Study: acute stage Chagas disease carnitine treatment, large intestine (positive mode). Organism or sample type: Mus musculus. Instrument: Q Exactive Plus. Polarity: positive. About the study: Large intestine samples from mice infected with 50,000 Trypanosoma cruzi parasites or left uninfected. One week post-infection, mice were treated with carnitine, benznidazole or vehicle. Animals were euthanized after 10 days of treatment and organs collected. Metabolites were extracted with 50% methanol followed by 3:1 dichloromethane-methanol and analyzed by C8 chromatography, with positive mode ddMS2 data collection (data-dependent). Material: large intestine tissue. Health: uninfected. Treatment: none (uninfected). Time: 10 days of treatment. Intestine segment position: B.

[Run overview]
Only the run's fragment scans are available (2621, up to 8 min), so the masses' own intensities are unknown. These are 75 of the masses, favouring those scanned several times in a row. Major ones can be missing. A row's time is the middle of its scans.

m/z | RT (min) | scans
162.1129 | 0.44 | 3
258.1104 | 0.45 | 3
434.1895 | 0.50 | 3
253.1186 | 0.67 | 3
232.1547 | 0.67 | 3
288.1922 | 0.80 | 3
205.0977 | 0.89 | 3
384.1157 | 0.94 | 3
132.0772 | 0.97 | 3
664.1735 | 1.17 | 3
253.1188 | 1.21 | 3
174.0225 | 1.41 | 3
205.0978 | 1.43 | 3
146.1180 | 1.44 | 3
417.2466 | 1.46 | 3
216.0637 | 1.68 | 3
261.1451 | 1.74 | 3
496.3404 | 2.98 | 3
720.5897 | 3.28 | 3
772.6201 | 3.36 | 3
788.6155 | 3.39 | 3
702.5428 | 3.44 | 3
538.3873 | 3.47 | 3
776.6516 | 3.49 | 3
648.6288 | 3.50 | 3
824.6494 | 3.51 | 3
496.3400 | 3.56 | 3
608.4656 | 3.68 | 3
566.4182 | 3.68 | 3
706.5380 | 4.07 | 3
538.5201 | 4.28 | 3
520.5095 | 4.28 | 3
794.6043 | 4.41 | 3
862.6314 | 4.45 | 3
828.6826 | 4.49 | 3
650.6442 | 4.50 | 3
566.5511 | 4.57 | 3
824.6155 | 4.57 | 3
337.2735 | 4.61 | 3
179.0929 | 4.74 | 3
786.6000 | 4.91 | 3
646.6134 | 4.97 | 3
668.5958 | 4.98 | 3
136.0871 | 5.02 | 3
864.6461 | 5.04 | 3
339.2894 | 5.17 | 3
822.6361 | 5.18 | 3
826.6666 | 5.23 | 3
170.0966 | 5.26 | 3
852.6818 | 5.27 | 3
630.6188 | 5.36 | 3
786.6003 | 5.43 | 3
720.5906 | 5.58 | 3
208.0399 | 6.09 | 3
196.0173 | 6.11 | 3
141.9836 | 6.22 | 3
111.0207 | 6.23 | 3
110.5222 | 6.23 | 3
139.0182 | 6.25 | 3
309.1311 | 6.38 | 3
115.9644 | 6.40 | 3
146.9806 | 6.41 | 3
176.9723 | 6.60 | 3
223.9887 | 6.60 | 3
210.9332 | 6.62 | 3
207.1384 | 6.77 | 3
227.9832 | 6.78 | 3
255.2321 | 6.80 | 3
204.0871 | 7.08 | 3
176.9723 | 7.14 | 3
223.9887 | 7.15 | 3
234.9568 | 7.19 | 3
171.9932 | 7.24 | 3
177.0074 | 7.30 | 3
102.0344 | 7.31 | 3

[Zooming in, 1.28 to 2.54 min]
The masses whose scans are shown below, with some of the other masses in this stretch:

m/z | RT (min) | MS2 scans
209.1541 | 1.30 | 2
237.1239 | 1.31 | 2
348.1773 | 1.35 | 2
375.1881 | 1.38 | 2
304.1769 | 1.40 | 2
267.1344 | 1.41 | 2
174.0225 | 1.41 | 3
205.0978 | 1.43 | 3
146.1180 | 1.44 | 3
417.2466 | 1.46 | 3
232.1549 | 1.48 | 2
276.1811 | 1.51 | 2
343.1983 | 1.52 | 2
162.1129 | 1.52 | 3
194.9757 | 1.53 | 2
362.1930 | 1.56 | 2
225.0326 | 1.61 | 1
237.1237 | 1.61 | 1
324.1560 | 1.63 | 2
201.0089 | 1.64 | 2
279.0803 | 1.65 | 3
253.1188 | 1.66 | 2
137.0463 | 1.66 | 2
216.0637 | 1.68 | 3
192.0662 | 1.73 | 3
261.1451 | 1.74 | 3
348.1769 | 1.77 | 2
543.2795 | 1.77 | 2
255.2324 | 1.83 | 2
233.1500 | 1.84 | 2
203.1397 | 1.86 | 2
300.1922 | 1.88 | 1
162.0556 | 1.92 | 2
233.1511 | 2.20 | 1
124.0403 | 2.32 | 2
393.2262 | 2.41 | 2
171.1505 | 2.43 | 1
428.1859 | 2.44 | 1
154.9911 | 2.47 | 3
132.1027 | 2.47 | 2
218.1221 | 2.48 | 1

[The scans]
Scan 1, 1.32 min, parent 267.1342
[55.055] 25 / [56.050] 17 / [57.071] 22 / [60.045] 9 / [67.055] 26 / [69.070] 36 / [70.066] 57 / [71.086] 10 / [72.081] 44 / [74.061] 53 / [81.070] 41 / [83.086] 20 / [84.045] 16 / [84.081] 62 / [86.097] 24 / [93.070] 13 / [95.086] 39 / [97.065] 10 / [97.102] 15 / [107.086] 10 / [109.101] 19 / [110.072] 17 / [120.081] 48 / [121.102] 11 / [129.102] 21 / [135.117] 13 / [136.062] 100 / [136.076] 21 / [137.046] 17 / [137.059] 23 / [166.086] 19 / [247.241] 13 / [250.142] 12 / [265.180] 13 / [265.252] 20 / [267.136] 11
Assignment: Tentative composition C13H19N2O4+. (p = 0.52).
Peak formulas, by exact mass: 55.055: C4H7+; 56.050: C3H6N+; 57.071: C4H9+; 60.045: C2H6NO+; 67.055: C5H7+; 69.070: C5H9+; 70.066: C4H8N+; 71.086: C5H11+; 72.081: C4H10N+; 74.061: C3H8NO+; 81.070: C6H9+; 83.086: C6H11+; 84.045: C4H6NO+; 84.081: C5H10N+; 86.097: C5H12N+; 93.070: C7H9+; 95.086: C7H11+; 97.065: C6H9O+; 97.102: C7H13+; 107.086: C8H11+; 109.101: C8H13+; 120.081: C8H10N+; 121.102: C9H13+; 129.102: C6H13N2O+; 135.117: C10H15+; 136.076: C8H10NO+; 137.059: C8H9O2+; 166.086: C9H12NO2+; 267.136: C13H19N2O4+ precursor

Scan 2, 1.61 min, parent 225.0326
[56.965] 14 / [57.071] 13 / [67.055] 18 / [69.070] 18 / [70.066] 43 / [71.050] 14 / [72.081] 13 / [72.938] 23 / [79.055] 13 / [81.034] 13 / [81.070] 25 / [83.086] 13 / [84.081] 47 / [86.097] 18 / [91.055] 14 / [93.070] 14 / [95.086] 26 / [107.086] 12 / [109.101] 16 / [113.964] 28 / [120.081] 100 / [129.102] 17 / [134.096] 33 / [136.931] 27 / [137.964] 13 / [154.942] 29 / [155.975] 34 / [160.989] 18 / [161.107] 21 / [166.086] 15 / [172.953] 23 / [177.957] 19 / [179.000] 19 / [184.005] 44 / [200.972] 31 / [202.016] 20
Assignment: Low-mass fragments fit 93.070 C7H9+, 91.055 C7H7+, 81.070 C6H9+, 81.034 C5H5O+, 79.055 C6H7+, 71.050 C4H7O+, 67.055 C5H7+.

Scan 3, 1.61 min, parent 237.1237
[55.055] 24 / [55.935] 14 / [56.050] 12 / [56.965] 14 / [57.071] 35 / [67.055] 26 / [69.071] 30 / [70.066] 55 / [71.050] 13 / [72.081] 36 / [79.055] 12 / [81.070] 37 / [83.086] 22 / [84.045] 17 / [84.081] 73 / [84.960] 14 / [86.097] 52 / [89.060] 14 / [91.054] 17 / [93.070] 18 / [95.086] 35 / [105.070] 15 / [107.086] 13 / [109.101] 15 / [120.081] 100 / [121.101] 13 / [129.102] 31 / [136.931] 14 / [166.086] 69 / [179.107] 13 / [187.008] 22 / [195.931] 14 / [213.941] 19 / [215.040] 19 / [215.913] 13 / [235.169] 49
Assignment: Tentative composition C12H17N2O3+. (p = 0.54).
Peak formulas, by exact mass: 55.055: C4H7+; 56.050: C3H6N+; 57.071: C4H9+; 67.055: C5H7+; 69.071: C5H9+; 70.066: C4H8N+; 71.050: C4H7O+; 72.081: C4H10N+; 79.055: C6H7+; 81.070: C6H9+; 83.086: C6H11+; 84.045: C4H6NO+; 84.081: C5H10N+; 86.097: C5H12N+; 91.054: C7H7+; 93.070: C7H9+; 95.086: C7H11+; 105.070: C8H9+; 107.086: C8H11+; 109.101: C8H13+; 120.081: C8H10N+; 121.101: C9H13+; 129.102: C6H13N2O+; 166.086: C9H12NO2+ (loss of C3H5NO); 179.107: C11H15O2+ (loss of CH2N2O)

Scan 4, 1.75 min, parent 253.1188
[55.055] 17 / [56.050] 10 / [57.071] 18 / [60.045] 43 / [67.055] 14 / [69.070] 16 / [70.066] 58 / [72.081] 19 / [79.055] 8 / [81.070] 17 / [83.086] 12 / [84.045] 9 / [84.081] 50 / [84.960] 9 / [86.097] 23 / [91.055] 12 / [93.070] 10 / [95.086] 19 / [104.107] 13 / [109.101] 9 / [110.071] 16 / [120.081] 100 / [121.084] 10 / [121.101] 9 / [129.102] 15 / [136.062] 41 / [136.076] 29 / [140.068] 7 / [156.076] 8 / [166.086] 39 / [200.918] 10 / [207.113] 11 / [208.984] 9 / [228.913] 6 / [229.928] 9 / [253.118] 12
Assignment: Likely Ser-phe, NC(CO)C(=O)NC(Cc1ccccc1)C(=O)O or a close isomer (C12H16N2O4, [M+H]+). (p = 0.74).
Peak formulas, by exact mass: 55.055: C4H7+; 56.050: C3H6N+; 57.071: C4H9+; 60.045: C2H6NO+; 67.055: C5H7+; 69.070: C5H9+; 70.066: C4H8N+; 72.081: C4H10N+; 79.055: C6H7+; 81.070: C6H9+; 83.086: C6H11+; 84.045: C4H6NO+; 84.081: C5H10N+; 86.097: C5H12N+; 91.055: C7H7+; 93.070: C7H9+; 95.086: C7H11+; 109.101: C8H13+; 120.081: C8H10N+; 121.101: C9H13+; 129.102: C6H13N2O+; 136.062: C4H10NO4+; 136.076: C8H10NO+; 166.086: C9H12NO2+ (loss of C3H5NO2); 207.113: C11H15N2O2+ (loss of CH2O2); 253.118: C12H17N2O4+ precursor

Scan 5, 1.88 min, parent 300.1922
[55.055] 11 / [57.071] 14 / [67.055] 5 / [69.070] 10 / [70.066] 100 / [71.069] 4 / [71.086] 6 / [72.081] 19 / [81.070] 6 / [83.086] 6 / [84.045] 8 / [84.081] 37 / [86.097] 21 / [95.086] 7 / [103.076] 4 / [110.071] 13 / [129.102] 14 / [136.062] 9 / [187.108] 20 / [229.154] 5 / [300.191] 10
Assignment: Ion C14H26N3O4+, likely [M+H]+ of C14H25N3O4; structure open. (p = 0.75).
Peak formulas, by exact mass: 55.055: C4H7+; 57.071: C4H9+; 67.055: C5H7+; 69.070: C5H9+; 70.066: C4H8N+; 71.086: C5H11+; 72.081: C4H10N+; 81.070: C6H9+; 83.086: C6H11+; 84.045: C4H6NO+; 84.081: C5H10N+; 86.097: C5H12N+; 95.086: C7H11+; 103.076: C5H11O2+; 110.071: C5H8N3+; 129.102: C6H13N2O+; 136.062: C4H10NO4+; 187.108: C8H15N2O3+; 300.191: C14H26N3O4+ precursor

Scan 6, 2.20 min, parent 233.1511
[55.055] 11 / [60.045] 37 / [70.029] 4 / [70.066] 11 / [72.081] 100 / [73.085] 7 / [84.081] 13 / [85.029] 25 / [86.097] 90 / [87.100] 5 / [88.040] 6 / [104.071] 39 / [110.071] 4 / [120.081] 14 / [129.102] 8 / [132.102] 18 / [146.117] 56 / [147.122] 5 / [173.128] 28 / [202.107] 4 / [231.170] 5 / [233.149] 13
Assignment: Composition C10H21N2O4+; not identified further. A better scan would help confirm this. (p = 0.92).
Peak formulas, by exact mass: 55.055: C4H7+; 60.045: C2H6NO+; 70.029: C3H4NO+; 70.066: C4H8N+; 72.081: C4H10N+; 84.081: C5H10N+; 85.029: C4H5O2+; 86.097: C5H12N+; 88.040: C3H6NO2+; 104.071: C4H10NO2+; 120.081: C8H10N+; 129.102: C6H13N2O+; 132.102: C6H14NO2+; 146.117: C7H16NO2+ (loss of C3H5NO2); 173.128: C8H17N2O2+ (loss of C2H4O2); 202.107: C9H16NO4+ (loss of CH5N); 233.149: C10H21N2O4+ precursor

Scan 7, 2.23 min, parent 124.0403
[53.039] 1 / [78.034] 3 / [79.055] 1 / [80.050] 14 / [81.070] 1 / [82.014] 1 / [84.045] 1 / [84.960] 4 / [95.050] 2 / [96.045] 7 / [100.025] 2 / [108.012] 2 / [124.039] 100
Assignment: Likely nicotinic acid, O=C(O)c1cccnc1 or a close isomer (C6H5NO2, [M+H]+). (p = 0.70).
Peak formulas, by exact mass: 53.039: C4H5+ (loss of C2HNO2); 78.034: C5H4N+ (loss of CH2O2); 80.050: C5H6N+ (loss of CO2); 96.045: C5H6NO+ (loss of CO); 124.039: C6H6NO2+ precursor
Structure candidates for C6H5NO2 [M+H]+, most likely first: nicotinic acid, O=C(O)c1cccnc1 (0.45); none of these (0.55)

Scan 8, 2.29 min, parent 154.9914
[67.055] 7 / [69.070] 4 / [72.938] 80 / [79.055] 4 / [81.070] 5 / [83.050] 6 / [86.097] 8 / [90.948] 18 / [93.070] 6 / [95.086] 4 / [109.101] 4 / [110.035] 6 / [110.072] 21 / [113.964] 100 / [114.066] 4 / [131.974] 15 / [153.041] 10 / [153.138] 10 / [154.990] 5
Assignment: Probably not a sample metabolite as such: iron adduct ion, FeC4H7N2O+. (p = 0.94)

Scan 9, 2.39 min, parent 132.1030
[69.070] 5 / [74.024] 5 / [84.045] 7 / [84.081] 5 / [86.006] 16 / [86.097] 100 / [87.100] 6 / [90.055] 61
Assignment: [M+H]+ of C6H13NO2; a weak lead is Leucine, CC(C)CC(N)C(=O)O or something close to it. (p = 0.64).
Peak formulas, by exact mass: 69.070: C5H9+ (loss of CH5NO2); 74.024: C2H4NO2+ (loss of C4H10); 84.045: C4H6NO+; 84.081: C5H10N+ (loss of CH4O2); 86.097: C5H12N+ (loss of CH2O2); 90.055: C3H8NO2+ (loss of C3H6)

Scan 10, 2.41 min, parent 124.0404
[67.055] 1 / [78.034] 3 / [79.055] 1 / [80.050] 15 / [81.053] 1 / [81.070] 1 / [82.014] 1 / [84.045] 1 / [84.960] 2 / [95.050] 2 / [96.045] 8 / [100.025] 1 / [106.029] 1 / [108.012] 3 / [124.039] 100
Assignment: Losses from the precursor: CO to 96.045, CO2 to 80.050, CH2O2 to 78.034. Low-mass fragments fit 96.045 C5H6NO+, 84.045 C4H6NO+, 80.050 C5H6N+, 78.034 C5H4N+.

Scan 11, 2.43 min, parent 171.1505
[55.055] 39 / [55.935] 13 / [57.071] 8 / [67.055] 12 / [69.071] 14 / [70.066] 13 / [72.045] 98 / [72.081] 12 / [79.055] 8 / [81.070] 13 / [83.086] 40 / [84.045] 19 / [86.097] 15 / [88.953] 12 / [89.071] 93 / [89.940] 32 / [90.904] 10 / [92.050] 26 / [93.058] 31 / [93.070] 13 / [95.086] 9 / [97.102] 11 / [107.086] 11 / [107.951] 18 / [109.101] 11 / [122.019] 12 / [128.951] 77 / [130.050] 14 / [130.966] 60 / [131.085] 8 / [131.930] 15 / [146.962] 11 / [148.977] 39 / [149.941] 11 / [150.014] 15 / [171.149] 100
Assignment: Low-mass fragments fit 109.101 C8H13+, 97.102 C7H13+, 95.086 C7H11+, 89.071 C3H9N2O+, 86.097 C5H12N+, 84.045 C4H6NO+, 83.086 C6H11+, 81.070 C6H9+, 72.081 C4H10N+, 72.045 C3H6NO+, 70.066 C4H8N+, 69.071 C5H9+, 67.055 C5H7+, 57.071 C4H9+, 55.055 C4H7+.

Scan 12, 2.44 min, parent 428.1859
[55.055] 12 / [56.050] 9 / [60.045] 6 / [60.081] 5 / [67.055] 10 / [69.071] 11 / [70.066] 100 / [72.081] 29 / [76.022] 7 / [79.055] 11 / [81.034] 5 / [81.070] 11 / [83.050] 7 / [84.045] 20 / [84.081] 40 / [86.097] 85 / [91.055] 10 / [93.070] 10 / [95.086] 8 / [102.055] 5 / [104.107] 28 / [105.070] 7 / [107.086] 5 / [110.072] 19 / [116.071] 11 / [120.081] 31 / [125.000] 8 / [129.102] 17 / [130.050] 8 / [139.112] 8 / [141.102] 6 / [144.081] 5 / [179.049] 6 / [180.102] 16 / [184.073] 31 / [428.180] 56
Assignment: Candidate ion formulas, none certain: C27H26NO4+ 0.74. If C27H26NO4+: fragment formulas: 180.102 C10H14NO2+, 179.049 C13H7O+, 144.081 C10H10N+, 139.112 C9H15O+, 130.050 C5H8NO3+, 120.081 C8H10N+, 116.071 C5H10NO2+, 107.086 C8H11+, 105.070 C8H9+, 104.107 C5H14NO+, 102.055 C4H8NO2+, 95.086 C7H11+, 93.070 C7H9+, 91.055 C7H7+, 86.097 C5H12N+, 84.081 C5H10N+, 84.045 C4H6NO+, 83.050 C5H7O+, 81.070 C6H9+, 81.034 C5H5O+, 79.055 C6H7+, 72.081 C4H10N+, 70.066 C4H8N+, 69.071 C5H9+, 67.055 C5H7+, 60.081 C3H10N+, 60.045 C2H6NO+, 56.050 C3H6N+, 55.055 C4H7+.

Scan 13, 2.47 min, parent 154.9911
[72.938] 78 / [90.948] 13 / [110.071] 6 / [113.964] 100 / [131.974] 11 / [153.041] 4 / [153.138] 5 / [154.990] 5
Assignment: Reads as inorganic or metal-containing ion. (p = 0.80)

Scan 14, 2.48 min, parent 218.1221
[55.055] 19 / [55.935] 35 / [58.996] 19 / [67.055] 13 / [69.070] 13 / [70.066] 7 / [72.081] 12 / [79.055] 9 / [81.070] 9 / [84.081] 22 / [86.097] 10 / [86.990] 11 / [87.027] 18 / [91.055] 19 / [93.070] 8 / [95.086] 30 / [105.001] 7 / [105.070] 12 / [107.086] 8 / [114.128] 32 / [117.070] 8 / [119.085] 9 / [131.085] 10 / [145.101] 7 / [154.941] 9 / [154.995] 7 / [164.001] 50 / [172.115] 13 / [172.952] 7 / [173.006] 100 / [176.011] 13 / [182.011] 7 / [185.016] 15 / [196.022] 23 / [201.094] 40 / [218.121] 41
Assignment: Ion C10H20NO2S+, likely [M+H]+ of C10H19NO2S; structure open. (p = 0.73).
Peak formulas, by exact mass: 55.055: C4H7+; 58.996: C2H3S+; 67.055: C5H7+; 69.070: C5H9+; 70.066: C4H8N+; 72.081: C4H10N+; 79.055: C6H7+; 81.070: C6H9+; 84.081: C5H10N+; 86.097: C5H12N+; 86.990: C3H3OS+; 87.027: C4H7S+; 91.055: C7H7+; 93.070: C7H9+; 95.086: C7H11+; 105.001: C3H5O2S+; 105.070: C8H9+; 107.086: C8H11+; 114.128: C7H16N+; 117.070: C9H9+; 119.085: C9H11+; 131.085: C10H11+; 172.115: C9H18NS+ (loss of CH2O2); 201.094: C10H17O2S+ (loss of NH3); 218.121: C10H20NO2S+ precursor

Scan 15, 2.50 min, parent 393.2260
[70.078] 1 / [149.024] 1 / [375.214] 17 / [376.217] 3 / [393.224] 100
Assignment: Tentatively 6-keto-PGF1a, CCCCCC(O)C=CC1C(O)CC(O)C1CC(=O)CCCCC(=O)O (C20H34O6, [M+Na]+). (p = 0.64). Likely class: Fatty Acyls.
Peak formulas, by exact mass: 149.024: C8H5O3+; 375.214: C20H32NaO5+ (loss of H2O); 393.224: C20H34NaO6+ precursor
Structure candidates for C20H34O6 [M+Na]+, most likely first: 6-keto-PGF1a, CCCCCC(O)C=CC1C(O)CC(O)C1CC(=O)CCCCC(=O)O (0.64); TXB2, CCCCCC(O)C=CC1OC(O)CC(O)C1CC=CCCCC(=O)O (0.12); 19R-Hydroxy-PGE1, CC(O)CCCC(O)C=CC1C(O)CC(=O)C1CCCCCCC(=O)O (0.06); none of these (0.18)

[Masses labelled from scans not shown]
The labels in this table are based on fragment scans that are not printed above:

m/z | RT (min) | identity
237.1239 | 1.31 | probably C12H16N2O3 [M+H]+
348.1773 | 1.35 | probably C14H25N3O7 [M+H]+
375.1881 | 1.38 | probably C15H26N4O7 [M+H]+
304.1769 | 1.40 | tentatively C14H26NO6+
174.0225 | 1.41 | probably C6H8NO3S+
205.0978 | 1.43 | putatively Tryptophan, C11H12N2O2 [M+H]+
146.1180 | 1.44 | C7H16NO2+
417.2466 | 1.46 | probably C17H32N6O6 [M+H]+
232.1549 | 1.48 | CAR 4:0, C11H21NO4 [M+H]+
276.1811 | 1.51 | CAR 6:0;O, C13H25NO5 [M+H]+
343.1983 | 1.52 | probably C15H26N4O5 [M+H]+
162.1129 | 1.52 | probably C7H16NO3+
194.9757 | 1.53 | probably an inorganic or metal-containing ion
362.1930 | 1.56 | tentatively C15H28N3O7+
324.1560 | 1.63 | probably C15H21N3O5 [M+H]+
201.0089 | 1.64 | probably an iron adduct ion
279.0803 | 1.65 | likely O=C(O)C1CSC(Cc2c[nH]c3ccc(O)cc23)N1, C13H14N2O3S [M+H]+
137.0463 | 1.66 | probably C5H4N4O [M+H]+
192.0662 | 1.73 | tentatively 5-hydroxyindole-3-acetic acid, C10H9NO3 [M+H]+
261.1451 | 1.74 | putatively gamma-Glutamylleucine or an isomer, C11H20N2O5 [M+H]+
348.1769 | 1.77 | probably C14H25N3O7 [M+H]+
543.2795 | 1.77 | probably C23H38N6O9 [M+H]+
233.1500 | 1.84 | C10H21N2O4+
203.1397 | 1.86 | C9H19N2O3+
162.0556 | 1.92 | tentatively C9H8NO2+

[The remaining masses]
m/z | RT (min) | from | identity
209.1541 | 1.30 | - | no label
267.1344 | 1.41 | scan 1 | tentatively C13H19N2O4+
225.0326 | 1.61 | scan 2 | no label
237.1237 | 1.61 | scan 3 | tentatively C12H17N2O3+
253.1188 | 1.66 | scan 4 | likely Ser-phe or an isomer, C12H16N2O4 [M+H]+
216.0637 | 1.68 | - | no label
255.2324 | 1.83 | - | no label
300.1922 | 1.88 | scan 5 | probably C14H25N3O4 [M+H]+
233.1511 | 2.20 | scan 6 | probably C10H21N2O4+
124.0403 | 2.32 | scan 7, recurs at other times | likely nicotinic acid or an isomer, C6H5NO2 [M+H]+ (perhaps background, or a peak's tail)
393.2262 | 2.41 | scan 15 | tentatively 6-keto-PGF1a, C20H34O6 [M+Na]+
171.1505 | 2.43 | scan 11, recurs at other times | no label (perhaps background, or a peak's tail)
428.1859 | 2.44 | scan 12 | no label
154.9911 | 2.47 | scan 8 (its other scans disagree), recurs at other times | probably an iron adduct ion (perhaps background, or a peak's tail)
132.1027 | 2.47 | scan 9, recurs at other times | tentatively Leucine or an isomer, C6H13NO2 [M+H]+ (perhaps background, or a peak's tail)
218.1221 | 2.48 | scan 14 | probably C10H19NO2S [M+H]+